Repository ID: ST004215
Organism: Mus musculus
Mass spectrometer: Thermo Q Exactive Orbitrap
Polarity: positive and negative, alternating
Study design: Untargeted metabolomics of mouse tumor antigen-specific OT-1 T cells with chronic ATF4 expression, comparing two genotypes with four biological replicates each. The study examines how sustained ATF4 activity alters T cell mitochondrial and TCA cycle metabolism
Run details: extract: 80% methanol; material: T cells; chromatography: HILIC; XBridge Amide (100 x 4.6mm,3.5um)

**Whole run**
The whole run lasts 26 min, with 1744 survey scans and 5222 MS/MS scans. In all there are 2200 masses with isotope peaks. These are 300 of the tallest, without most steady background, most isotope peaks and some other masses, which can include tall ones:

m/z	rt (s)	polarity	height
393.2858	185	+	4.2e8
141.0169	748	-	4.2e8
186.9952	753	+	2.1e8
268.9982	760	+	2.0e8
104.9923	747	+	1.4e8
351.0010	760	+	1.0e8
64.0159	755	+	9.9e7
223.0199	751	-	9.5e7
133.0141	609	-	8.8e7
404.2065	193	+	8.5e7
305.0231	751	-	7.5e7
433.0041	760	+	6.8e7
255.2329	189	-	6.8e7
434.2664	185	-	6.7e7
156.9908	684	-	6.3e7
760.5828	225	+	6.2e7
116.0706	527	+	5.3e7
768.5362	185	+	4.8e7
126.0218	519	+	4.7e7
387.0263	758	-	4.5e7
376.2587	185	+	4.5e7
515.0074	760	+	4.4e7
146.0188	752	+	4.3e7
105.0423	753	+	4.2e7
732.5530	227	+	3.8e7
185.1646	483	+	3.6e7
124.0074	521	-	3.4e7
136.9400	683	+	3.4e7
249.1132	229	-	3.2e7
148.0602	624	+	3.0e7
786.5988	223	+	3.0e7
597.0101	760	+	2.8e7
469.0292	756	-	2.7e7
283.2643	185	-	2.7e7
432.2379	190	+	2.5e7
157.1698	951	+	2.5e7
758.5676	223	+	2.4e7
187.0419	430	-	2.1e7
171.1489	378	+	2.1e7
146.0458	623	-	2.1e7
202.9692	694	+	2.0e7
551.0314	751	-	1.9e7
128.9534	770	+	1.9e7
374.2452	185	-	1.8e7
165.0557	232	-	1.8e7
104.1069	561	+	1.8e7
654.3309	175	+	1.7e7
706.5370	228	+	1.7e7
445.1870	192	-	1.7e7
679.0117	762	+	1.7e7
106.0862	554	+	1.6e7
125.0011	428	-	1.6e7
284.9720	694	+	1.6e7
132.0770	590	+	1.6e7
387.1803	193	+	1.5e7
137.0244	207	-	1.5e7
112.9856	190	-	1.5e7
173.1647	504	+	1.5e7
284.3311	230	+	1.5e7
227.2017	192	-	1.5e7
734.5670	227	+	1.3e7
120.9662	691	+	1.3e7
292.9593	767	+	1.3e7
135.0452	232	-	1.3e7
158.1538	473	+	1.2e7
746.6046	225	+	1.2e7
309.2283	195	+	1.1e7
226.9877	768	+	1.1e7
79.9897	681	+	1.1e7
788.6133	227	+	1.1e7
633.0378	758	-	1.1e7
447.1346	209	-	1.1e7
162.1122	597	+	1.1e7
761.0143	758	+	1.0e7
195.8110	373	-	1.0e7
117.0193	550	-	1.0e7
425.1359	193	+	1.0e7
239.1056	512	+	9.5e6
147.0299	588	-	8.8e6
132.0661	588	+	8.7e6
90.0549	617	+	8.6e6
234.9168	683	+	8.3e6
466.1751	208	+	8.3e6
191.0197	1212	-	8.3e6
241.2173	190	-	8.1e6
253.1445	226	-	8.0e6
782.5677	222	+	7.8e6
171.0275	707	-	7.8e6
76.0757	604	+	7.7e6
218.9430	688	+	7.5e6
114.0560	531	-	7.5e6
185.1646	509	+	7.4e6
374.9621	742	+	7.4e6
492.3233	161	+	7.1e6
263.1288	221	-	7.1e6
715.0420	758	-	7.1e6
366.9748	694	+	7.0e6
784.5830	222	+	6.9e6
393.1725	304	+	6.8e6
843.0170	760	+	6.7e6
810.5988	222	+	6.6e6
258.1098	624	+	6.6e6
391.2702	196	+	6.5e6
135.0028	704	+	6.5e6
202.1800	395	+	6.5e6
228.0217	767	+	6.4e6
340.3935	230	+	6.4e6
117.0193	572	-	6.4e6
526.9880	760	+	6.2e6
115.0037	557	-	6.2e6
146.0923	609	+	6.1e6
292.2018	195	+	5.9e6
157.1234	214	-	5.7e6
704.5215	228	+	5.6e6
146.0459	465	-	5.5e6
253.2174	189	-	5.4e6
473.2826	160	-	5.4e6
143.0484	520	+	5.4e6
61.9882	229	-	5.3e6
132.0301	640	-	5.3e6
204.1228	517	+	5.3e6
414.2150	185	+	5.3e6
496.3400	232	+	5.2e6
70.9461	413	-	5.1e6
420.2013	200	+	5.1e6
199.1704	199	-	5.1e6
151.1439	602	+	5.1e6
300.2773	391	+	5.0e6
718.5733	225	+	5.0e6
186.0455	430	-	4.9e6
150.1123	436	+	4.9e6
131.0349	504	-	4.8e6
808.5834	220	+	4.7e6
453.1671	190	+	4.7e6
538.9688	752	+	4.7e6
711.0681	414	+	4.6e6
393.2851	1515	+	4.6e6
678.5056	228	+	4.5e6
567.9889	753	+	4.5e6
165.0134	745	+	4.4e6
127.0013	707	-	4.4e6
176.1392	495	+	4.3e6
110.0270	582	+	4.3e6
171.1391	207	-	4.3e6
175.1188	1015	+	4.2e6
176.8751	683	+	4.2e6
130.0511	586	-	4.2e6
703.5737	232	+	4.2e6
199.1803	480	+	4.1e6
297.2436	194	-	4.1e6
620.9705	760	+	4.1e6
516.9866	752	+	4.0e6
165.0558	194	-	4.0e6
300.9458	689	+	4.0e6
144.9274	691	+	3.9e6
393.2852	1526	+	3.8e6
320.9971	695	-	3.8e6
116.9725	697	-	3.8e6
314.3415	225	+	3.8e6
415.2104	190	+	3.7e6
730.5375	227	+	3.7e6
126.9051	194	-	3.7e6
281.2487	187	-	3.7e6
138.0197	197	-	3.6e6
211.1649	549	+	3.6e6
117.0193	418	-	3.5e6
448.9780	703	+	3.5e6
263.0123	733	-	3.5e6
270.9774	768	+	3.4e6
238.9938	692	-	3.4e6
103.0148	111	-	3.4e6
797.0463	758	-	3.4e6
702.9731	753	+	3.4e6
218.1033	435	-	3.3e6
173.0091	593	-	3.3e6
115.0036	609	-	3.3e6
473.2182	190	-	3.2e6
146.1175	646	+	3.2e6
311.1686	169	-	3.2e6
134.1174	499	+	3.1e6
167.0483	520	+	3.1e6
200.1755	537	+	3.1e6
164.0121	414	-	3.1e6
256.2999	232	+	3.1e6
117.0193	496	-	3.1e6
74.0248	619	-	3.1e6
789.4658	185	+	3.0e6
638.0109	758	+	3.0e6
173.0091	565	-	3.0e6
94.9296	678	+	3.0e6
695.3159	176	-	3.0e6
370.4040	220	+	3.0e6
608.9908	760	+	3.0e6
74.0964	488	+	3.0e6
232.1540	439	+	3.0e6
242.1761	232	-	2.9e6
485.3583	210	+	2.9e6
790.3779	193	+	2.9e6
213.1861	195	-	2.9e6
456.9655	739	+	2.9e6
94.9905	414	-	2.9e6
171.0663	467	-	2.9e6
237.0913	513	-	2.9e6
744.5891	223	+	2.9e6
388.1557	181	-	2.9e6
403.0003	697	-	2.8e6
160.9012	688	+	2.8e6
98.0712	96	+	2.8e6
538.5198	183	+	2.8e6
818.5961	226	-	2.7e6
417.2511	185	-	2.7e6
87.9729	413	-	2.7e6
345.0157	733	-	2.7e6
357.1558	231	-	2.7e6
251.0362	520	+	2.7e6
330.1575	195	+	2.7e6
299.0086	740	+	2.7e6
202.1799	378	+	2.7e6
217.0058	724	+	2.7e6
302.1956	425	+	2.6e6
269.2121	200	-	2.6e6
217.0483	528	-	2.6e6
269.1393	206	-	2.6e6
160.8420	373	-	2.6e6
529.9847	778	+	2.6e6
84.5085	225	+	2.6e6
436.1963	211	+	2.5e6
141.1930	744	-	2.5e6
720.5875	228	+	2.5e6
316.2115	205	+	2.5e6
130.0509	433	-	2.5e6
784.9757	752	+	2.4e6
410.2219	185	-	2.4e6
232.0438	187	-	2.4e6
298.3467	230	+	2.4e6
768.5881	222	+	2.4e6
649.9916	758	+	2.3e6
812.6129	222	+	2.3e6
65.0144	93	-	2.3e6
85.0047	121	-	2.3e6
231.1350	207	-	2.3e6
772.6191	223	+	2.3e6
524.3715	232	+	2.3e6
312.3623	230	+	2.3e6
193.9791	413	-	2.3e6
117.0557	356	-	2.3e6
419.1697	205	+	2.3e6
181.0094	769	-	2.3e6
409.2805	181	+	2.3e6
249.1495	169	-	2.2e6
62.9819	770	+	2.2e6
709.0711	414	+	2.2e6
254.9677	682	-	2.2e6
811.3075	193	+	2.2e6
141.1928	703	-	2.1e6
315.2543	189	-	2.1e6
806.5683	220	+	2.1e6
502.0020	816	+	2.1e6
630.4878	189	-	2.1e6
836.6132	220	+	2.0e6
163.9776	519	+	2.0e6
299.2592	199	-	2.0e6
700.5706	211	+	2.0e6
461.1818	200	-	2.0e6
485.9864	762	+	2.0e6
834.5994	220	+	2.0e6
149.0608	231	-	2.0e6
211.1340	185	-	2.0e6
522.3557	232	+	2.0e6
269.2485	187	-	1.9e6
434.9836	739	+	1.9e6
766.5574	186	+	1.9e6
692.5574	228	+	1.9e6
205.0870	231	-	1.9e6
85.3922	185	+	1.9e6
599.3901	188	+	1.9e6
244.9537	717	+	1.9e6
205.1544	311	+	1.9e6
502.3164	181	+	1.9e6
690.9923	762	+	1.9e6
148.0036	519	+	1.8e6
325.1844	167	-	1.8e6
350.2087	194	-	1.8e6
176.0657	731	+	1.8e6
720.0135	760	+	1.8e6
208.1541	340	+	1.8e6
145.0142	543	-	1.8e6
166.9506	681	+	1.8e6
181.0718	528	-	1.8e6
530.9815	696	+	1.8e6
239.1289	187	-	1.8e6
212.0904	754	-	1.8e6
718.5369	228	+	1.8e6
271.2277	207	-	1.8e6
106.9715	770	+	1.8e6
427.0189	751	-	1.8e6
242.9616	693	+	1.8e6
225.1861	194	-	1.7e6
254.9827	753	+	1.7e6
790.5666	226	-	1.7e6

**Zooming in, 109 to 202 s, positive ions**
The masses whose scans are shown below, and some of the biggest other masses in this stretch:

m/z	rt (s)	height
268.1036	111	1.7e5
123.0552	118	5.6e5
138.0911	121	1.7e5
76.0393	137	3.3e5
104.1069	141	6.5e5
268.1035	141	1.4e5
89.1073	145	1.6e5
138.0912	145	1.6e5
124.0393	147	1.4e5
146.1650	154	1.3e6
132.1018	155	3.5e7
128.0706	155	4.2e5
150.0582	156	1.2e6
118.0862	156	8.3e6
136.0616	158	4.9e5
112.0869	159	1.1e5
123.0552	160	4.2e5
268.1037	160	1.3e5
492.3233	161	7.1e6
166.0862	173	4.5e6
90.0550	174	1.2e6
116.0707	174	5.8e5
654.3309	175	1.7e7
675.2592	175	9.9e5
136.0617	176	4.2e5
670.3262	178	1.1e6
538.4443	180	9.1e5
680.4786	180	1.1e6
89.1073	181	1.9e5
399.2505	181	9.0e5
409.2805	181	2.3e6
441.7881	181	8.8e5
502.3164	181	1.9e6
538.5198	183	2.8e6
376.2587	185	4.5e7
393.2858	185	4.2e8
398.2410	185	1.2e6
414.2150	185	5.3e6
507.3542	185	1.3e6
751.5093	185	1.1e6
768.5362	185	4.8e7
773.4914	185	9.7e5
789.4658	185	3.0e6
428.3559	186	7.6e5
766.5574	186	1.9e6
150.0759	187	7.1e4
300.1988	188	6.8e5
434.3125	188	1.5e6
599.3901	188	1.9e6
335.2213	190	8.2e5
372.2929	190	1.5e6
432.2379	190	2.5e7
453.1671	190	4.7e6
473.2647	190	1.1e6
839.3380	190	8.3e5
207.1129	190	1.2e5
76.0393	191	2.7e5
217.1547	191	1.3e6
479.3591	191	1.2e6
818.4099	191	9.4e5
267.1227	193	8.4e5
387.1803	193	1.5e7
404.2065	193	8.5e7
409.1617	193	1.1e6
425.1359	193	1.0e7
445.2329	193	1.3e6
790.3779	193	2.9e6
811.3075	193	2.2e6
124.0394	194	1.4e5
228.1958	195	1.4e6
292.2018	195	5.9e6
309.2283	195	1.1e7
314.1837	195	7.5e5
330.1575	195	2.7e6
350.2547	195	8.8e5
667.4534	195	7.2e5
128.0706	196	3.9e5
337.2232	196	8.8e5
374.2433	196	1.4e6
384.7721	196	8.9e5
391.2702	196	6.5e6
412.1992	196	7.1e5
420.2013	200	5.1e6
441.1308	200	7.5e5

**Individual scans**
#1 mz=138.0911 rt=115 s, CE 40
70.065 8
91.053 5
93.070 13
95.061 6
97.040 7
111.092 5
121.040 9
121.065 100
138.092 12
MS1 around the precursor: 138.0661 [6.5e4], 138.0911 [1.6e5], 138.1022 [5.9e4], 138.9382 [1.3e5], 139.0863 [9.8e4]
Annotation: The ion is C8H12NO+. Estimated probability 1.00. Likely class: Benzene and substituted derivatives.
Fragment ions:
- m/z 138.092 C8H12NO+ (precursor)
- m/z 121.065 C8H9O+ loss of NH3
- m/z 93.070 C7H9+ loss of CH3NO
- m/z 91.053 C7H7+ loss of CH5NO
- m/z 70.065 C4H8N+ loss of C4H4O

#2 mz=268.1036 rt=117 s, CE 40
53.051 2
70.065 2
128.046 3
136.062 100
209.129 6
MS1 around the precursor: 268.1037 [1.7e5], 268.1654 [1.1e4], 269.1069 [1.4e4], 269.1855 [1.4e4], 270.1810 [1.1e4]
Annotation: Best ion formula, uncertain: C10H14N5O4+. Estimated probability 0.82.
Candidates for C10H13N5O4 [M+H]+, with the chance of each:
- 2-(hydroxymethyl)-5-(2-imino-1H-purin-9-yl)oxolane-3,4-diol, N=c1nc2c(c[nH]1)ncn2C1OC(CO)C(O)C1O: 0.12
- Adenosine, Nc1ncnc2c1ncn2C1OC(CO)C(O)C1O: 0.06
- not listed: 0.82
Fragment ions:
- m/z 136.062 C5H6N5+ loss of C5H8O4

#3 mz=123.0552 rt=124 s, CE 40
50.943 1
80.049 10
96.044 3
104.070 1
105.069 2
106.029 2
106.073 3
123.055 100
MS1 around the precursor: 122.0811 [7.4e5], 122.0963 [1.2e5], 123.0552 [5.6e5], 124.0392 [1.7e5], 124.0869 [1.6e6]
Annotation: [M+H]+ of C6H6N2O: Nicotinamide, NC(=O)c1cccnc1. Estimated probability 0.93. Likely class: Pyridines and derivatives.
Candidates for C6H6N2O [M+H]+, with the chance of each:
- Nicotinamide, NC(=O)c1cccnc1: 0.93
- not listed: 0.07
Fragment ions:
- m/z 123.055 C6H7N2O+ (precursor)
- m/z 106.029 C6H4NO+ loss of NH3
- m/z 96.044 C5H6NO+ loss of HCN
- m/z 80.049 C5H6N+ loss of HNCO

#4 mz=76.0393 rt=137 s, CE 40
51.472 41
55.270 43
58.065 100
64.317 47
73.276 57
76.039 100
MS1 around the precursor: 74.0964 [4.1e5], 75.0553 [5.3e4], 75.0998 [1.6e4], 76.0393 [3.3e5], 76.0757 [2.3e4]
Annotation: Best ion formula, uncertain: C2H6NO2+. This scan alone may not settle the call. Some main peaks are unassigned, so the spectrum may be mixed.

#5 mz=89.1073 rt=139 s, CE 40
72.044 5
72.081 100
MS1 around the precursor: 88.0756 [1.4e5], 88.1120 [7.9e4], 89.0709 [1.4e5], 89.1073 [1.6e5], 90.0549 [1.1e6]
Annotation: C4H13N2+; most likely C4H12N2 as [M+H]+. No structure assigned. Estimated probability 0.75. Likely class: Organonitrogen compounds.
Candidates for C4H12N2 [M+H]+, with the chance of each:
- Putrescine, NCCCCN: 0.08
- 1,1-Dimethylethylenediamine, CN(C)CCN: 0.06
- N'-methylpropane-1,3-diamine, CNCCCN: 0.04
- N-Ethylethylenediamine, CCNCCN: 0.04
- not listed: 0.78
Fragment ions:
- m/z 72.081 C4H10N+ loss of NH3

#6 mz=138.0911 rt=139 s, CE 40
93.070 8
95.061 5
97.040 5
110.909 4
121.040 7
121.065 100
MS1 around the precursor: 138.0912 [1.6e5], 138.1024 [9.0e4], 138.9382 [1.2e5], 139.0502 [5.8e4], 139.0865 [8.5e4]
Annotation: The ion is C8H12NO+. Estimated probability 1.00. Likely class: Benzene and substituted derivatives.
Fragment ions:
- m/z 121.065 C8H9O+ loss of NH3
- m/z 93.070 C7H9+ loss of CH3NO

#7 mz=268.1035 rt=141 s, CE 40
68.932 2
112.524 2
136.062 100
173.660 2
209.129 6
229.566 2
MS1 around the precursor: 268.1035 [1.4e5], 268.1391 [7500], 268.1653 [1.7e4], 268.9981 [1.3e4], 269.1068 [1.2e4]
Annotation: The ion is C10H14N5O4+. Estimated probability 0.92.
Candidates for C10H13N5O4 [M+H]+, with the chance of each:
- Adenosine, Nc1ncnc2c1ncn2C1OC(CO)C(O)C1O: 0.30
- 2-(hydroxymethyl)-5-(2-imino-1H-purin-9-yl)oxolane-3,4-diol, N=c1nc2c(c[nH]1)ncn2C1OC(CO)C(O)C1O: 0.05
- not listed: 0.65
Fragment ions:
- m/z 136.062 C5H6N5+ loss of C5H8O4

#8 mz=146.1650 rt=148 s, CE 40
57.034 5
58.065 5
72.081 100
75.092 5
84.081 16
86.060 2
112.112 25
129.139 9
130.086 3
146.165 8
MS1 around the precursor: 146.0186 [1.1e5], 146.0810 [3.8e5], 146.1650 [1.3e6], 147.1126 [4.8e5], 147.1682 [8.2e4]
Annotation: C7H19N3, seen as [M+H]+. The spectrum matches spermidine, NCCCCNCCCN (MSI level 2). Belongs to Organic nitrogen compounds > Organonitrogen compounds.
Fragment ions:
- m/z 146.165 C7H20N3+ (precursor)
- m/z 129.139 C7H17N2+ loss of NH3
- m/z 75.092 C3H11N2+ loss of C4H9N
- m/z 72.081 C4H10N+ (piece *CCCCN)
- m/z 58.065 C3H8N+ loss of C4H12N2

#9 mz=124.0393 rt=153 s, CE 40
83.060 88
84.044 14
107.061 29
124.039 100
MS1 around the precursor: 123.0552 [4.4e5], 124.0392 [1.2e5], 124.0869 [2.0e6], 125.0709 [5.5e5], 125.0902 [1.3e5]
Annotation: Best ion formula, uncertain: C6H6NO2+. The spectrum may be mixed.

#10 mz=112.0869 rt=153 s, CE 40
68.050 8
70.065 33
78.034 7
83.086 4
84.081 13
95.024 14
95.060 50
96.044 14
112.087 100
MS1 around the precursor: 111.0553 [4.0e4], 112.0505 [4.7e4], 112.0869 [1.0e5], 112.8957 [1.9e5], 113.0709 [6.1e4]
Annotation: C5H10N3+; most likely C5H9N3 as [M+H]+. No structure assigned. Estimated probability 0.87. The spectrum may be mixed.
Candidates for C5H9N3 [M+H]+, with the chance of each:
- Histamine, NCCc1c[nH]cn1: 0.24
- 2,5-dihydropyrrole-1-carboximidamide, N=C(N)N1CC=CC1: 0.13
- not listed: 0.63
Fragment ions:
- m/z 112.087 C5H10N3+ (precursor)
- m/z 95.060 C5H7N2+ loss of NH3
- m/z 70.065 C4H8N+ loss of CH2N2
- m/z 68.050 C4H6N+ loss of CH4N2

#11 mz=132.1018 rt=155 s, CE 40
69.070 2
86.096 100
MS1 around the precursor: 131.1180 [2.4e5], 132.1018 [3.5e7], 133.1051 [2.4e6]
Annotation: [M+H]+ of C6H13NO2; a weak lead is Isoleucine, CCC(C)C(N)C(=O)O or something close to it. Estimated probability 0.53. Likely class: Carboxylic acids and derivatives.
Candidates for C6H13NO2 [M+H]+, with the chance of each:
- Isoleucine, CCC(C)C(N)C(=O)O: 0.26
- Leucine, CC(C)CC(N)C(=O)O: 0.09
- Norleucine, CCCCC(N)C(=O)O: 0.03
- not listed: 0.62
Fragment ions:
- m/z 86.096 C5H12N+ loss of CH2O2

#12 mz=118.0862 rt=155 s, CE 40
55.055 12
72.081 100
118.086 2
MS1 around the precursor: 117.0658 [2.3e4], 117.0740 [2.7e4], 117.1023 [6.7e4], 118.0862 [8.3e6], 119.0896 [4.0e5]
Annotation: The ion is C5H12NO2+. Estimated probability 1.00. Likely class: Carboxylic acids and derivatives.
Fragment ions:
- m/z 118.086 C5H12NO2+ (precursor)
- m/z 72.081 C4H10N+ loss of CH2O2
- m/z 55.055 C4H7+ loss of CH5NO2

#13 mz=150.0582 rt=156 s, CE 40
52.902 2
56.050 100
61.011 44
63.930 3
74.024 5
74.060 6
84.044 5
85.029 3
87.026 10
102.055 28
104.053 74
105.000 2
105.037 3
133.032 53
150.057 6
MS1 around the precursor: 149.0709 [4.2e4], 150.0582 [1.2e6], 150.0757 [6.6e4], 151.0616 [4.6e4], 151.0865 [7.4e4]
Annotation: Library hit: Methionine; C5H11NO2S; [M+H]+; CSCCC(N)C(=O)O. Class: Organic acids and derivatives / Carboxylic acids and derivatives.
Fragment ions:
- m/z 150.057 C5H12NO2S+ (precursor)
- m/z 133.032 C5H9O2S+ loss of NH3
- m/z 105.037 C4H9OS+ loss of CH3NO
- m/z 104.053 C4H10NS+ loss of CH2O2
- m/z 102.055 C4H8NO2+ loss of CH4S
- m/z 87.026 C4H7S+ loss of CH5NO2
- m/z 85.029 C4H5O2+
- m/z 84.044 C4H6NO+
- m/z 74.060 C3H8NO+ loss of C2H4OS
- m/z 74.024 C2H4NO2+ loss of C3H8S
- m/z 61.011 C2H5S+ loss of C3H7NO2
- m/z 56.050 C3H6N+ loss of C2H6O2S

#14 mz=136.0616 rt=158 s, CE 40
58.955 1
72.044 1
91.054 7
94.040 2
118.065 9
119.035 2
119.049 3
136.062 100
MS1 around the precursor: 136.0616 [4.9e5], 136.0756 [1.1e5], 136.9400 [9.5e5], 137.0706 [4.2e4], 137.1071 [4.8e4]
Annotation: The ion is C5H6N5+.

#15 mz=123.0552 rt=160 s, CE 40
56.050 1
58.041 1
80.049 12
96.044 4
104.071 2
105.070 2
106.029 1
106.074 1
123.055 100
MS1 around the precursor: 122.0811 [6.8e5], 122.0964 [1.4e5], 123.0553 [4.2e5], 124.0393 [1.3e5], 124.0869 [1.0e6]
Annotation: [M+H]+ of C6H6N2O: Nicotinamide, NC(=O)c1cccnc1. Estimated probability 0.93. Likely class: Pyridines and derivatives.
Candidates for C6H6N2O [M+H]+, with the chance of each:
- Nicotinamide, NC(=O)c1cccnc1: 0.93
- not listed: 0.07
Fragment ions:
- m/z 123.055 C6H7N2O+ (precursor)
- m/z 106.029 C6H4NO+ loss of NH3
- m/z 96.044 C5H6NO+ loss of HCN
- m/z 80.049 C5H6N+ loss of HNCO
- m/z 56.050 C3H6N+ loss of C3HNO

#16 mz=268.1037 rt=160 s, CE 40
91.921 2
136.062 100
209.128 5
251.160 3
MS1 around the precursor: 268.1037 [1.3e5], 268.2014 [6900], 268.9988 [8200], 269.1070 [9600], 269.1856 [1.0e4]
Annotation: The ion is C10H14N5O4+. Estimated probability 0.93.
Candidates for C10H13N5O4 [M+H]+, with the chance of each:
- 2-(hydroxymethyl)-5-(2-imino-1H-purin-9-yl)oxolane-3,4-diol, N=c1nc2c(c[nH]1)ncn2C1OC(CO)C(O)C1O: 0.15
- Adenosine, Nc1ncnc2c1ncn2C1OC(CO)C(O)C1O: 0.08
- Nc1nncc2c1ncn2C1OC(CO)C(O)C1O: 0.04
- 2-(6-aminopurin-9-yl)oxane-3,4,5-triol, Nc1ncnc2c1ncn2C1OCC(O)C(O)C1O: 0.04
- not listed: 0.69
Fragment ions:
- m/z 136.062 C5H6N5+ loss of C5H8O4

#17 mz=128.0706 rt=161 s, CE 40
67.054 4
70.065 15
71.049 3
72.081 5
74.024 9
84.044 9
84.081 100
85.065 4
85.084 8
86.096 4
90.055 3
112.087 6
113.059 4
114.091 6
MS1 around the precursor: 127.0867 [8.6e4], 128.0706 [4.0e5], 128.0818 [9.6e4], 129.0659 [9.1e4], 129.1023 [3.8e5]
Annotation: Best ion formula, uncertain: C6H10NO2+. Estimated probability 0.78.
Fragment ions:
- m/z 84.081 C5H10N+ loss of CO2
- m/z 84.044 C4H6NO+ loss of C2H4O
- m/z 74.024 C2H4NO2+ loss of C4H6
- m/z 72.081 C4H10N+ loss of C2O2
- m/z 70.065 C4H8N+ loss of C2H2O2
- m/z 67.054 C5H7+ loss of CH3NO2

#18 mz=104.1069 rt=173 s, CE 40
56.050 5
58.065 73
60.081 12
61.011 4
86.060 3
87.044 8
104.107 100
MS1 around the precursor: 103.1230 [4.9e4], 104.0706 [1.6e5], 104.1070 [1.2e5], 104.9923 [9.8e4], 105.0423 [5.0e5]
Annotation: The ion is C5H14NO+. Estimated probability 1.00. Likely class: Organonitrogen compounds.
Fragment ions:
- m/z 104.107 C5H14NO+ (precursor)
- m/z 60.081 C3H10N+ loss of C2H4O
- m/z 58.065 C3H8N+ loss of C2H6O
- m/z 56.050 C3H6N+

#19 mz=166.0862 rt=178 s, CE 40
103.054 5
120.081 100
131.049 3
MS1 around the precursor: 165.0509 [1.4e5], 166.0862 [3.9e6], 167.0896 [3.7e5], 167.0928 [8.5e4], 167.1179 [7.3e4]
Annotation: Phenylalanine, C9H11NO2, [M+H]+, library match (level 2). SMILES NC(Cc1ccccc1)C(=O)O. Belongs to Organic acids and derivatives > Carboxylic acids and derivatives.
Fragment ions:
- m/z 131.049 C9H7O+ loss of H2O + NH3
- m/z 120.081 C8H10N+ loss of CH2O2
- m/z 103.054 C8H7+ loss of CH5NO2

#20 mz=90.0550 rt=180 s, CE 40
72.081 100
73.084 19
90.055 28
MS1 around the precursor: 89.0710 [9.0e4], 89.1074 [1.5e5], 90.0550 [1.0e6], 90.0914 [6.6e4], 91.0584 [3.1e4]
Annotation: The ion is C3H8NO2+. Some main peaks are unassigned, so the spectrum may be mixed.

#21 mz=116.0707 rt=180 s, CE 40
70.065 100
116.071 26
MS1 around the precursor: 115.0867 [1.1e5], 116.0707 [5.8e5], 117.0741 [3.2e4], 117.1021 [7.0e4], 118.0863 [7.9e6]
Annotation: Likely Proline, O=C(O)C1CCCN1 or a close isomer (C5H9NO2, [M+H]+). Estimated probability 0.85. Likely class: Carboxylic acids and derivatives.
Candidates for C5H9NO2 [M+H]+, with the chance of each:
- Proline, O=C(O)C1CCCN1: 0.49
- not listed: 0.51
Fragment ions:
- m/z 116.071 C5H10NO2+ (precursor)
- m/z 70.065 C4H8N+ loss of CH2O2

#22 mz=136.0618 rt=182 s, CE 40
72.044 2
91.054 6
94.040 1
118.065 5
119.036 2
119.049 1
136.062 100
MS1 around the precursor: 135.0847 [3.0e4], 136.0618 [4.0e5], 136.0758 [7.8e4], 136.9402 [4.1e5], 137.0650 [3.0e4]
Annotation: The ion is C5H6N5+.

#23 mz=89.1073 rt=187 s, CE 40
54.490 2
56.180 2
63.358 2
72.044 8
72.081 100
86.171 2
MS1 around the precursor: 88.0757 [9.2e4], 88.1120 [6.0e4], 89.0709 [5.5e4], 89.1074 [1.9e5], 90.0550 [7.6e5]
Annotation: [M+H]+ of C4H12N2; a weak lead is Putrescine, NCCCCN or something close to it. Estimated probability 0.62. Likely class: Organonitrogen compounds.
Candidates for C4H12N2 [M+H]+, with the chance of each:
- Putrescine, NCCCCN: 0.46
- not listed: 0.54
Fragment ions:
- m/z 72.081 C4H10N+ loss of NH3

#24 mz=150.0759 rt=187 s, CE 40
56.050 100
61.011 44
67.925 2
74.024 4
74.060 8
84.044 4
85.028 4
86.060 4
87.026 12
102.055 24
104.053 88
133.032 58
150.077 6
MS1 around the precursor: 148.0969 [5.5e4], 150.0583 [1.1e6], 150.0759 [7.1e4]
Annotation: C5H12NO4+; most likely C5H11NO4 as [M+H]+. No structure assigned. Some main peaks are unassigned, so the spectrum may be mixed. The spectrum may be mixed.

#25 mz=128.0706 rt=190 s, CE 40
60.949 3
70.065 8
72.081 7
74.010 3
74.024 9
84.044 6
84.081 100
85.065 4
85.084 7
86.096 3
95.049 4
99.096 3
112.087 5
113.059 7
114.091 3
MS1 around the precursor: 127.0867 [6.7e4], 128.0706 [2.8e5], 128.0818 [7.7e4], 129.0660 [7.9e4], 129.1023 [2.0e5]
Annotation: Best ion formula, uncertain: C6H10NO2+. Estimated probability 0.78.
Fragment ions:
- m/z 84.081 C5H10N+ loss of CO2
- m/z 84.044 C4H6NO+ loss of C2H4O
- m/z 74.024 C2H4NO2+ loss of C4H6
- m/z 72.081 C4H10N+ loss of C2O2
- m/z 70.065 C4H8N+ loss of C2H2O2

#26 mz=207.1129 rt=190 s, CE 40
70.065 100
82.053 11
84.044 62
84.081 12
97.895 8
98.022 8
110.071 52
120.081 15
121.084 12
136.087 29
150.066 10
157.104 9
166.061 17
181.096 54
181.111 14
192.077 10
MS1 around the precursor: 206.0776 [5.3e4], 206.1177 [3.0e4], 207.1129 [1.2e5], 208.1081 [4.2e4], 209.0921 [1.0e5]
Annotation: Best ion formula, uncertain: C11H15N2O2+. Estimated probability 0.79.
Fragment ions:
- m/z 181.111 C10H15NO2+•
- m/z 120.081 C8H10N+ loss of C3H5NO2
- m/z 84.081 C5H10N+ loss of C6H5NO2
- m/z 84.044 C4H6NO+ loss of C7H9NO
- m/z 70.065 C4H8N+ loss of C7H7NO2

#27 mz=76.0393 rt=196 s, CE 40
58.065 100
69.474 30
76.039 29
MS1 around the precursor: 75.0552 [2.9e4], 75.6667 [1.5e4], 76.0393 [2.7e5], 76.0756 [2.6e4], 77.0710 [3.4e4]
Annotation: Best ion formula, uncertain: C2H6NO2+. This scan alone may not settle the call. Some main peaks are unassigned, so the spectrum may be mixed.

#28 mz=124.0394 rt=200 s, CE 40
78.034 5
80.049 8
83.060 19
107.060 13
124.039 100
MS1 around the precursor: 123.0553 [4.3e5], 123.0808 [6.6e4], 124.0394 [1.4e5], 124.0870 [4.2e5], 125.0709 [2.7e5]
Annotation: Best ion formula, uncertain: C6H6NO2+. The spectrum may be mixed.

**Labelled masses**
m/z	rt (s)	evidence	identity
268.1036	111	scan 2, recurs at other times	tentatively C10H14N5O4+ (perhaps background, or a peak's tail)
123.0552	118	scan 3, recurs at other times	Nicotinamide, C6H6N2O [M+H]+ (perhaps background, or a peak's tail)
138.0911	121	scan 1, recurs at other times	C8H12NO+ (perhaps background, or a peak's tail)
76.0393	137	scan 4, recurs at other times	tentatively C2H6NO2+ (the spectrum may be mixed) (perhaps background, or a peak's tail)
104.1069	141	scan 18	C5H14NO+
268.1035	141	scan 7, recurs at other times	C10H14N5O4+ (perhaps background, or a peak's tail)
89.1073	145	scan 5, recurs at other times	probably C4H12N2 [M+H]+ (perhaps background, or a peak's tail)
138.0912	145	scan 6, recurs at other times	C8H12NO+ (perhaps background, or a peak's tail)
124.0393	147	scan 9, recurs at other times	tentatively C6H6NO2+ (the spectrum may be mixed) (perhaps background, or a peak's tail)
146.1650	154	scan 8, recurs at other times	putatively spermidine, C7H19N3 [M+H]+ (perhaps background, or a peak's tail)
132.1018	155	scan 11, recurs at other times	tentatively Isoleucine or an isomer, C6H13NO2 [M+H]+ (perhaps background, or a peak's tail)
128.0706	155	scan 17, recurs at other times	tentatively C6H10NO2+ (perhaps background, or a peak's tail)
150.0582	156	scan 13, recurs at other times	putatively Methionine, C5H11NO2S [M+H]+ (perhaps background, or a peak's tail)
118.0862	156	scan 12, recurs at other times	C5H12NO2+ (perhaps background, or a peak's tail)
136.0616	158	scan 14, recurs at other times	probably C5H6N5+ (perhaps background, or a peak's tail)
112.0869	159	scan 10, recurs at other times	probably C5H9N3 [M+H]+ (the spectrum may be mixed) (perhaps background, or a peak's tail)
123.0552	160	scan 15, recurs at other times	Nicotinamide, C6H6N2O [M+H]+ (perhaps background, or a peak's tail)
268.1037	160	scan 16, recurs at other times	C10H14N5O4+ (perhaps background, or a peak's tail)
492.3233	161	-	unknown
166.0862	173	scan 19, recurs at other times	putatively Phenylalanine, C9H11NO2 [M+H]+ (perhaps background, or a peak's tail)
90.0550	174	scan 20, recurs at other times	probably C3H8NO2+ (the spectrum may be mixed) (perhaps background, or a peak's tail)
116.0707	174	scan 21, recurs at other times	likely Proline or an isomer, C5H9NO2 [M+H]+ (perhaps background, or a peak's tail)
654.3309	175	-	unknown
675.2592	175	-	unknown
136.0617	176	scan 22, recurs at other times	probably C5H6N5+ (perhaps background, or a peak's tail)
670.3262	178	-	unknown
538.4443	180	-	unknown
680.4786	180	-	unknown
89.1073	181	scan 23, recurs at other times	tentatively Putrescine or an isomer, C4H12N2 [M+H]+ (perhaps background, or a peak's tail)
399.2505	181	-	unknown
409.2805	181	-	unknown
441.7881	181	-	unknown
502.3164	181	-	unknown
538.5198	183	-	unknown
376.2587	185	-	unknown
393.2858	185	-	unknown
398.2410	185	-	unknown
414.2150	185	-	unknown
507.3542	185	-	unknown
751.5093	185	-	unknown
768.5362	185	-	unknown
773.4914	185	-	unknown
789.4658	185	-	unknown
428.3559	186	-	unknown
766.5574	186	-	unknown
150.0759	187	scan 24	probably C5H11NO4 [M+H]+ (the spectrum may be mixed)
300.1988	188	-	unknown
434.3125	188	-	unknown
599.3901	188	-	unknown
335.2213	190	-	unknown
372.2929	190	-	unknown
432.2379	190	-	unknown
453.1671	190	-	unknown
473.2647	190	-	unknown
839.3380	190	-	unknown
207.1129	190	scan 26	tentatively C11H15N2O2+
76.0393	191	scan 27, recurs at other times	tentatively C2H6NO2+ (the spectrum may be mixed) (perhaps background, or a peak's tail)
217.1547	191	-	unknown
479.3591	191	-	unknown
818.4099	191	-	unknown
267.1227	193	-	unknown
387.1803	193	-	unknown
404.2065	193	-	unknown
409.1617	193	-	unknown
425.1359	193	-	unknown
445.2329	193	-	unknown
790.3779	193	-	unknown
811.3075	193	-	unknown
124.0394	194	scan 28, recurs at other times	tentatively C6H6NO2+ (the spectrum may be mixed) (perhaps background, or a peak's tail)
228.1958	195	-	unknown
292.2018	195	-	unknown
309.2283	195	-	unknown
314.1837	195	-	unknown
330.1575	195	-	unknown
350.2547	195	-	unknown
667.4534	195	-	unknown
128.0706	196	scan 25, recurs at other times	tentatively C6H10NO2+ (perhaps background, or a peak's tail)
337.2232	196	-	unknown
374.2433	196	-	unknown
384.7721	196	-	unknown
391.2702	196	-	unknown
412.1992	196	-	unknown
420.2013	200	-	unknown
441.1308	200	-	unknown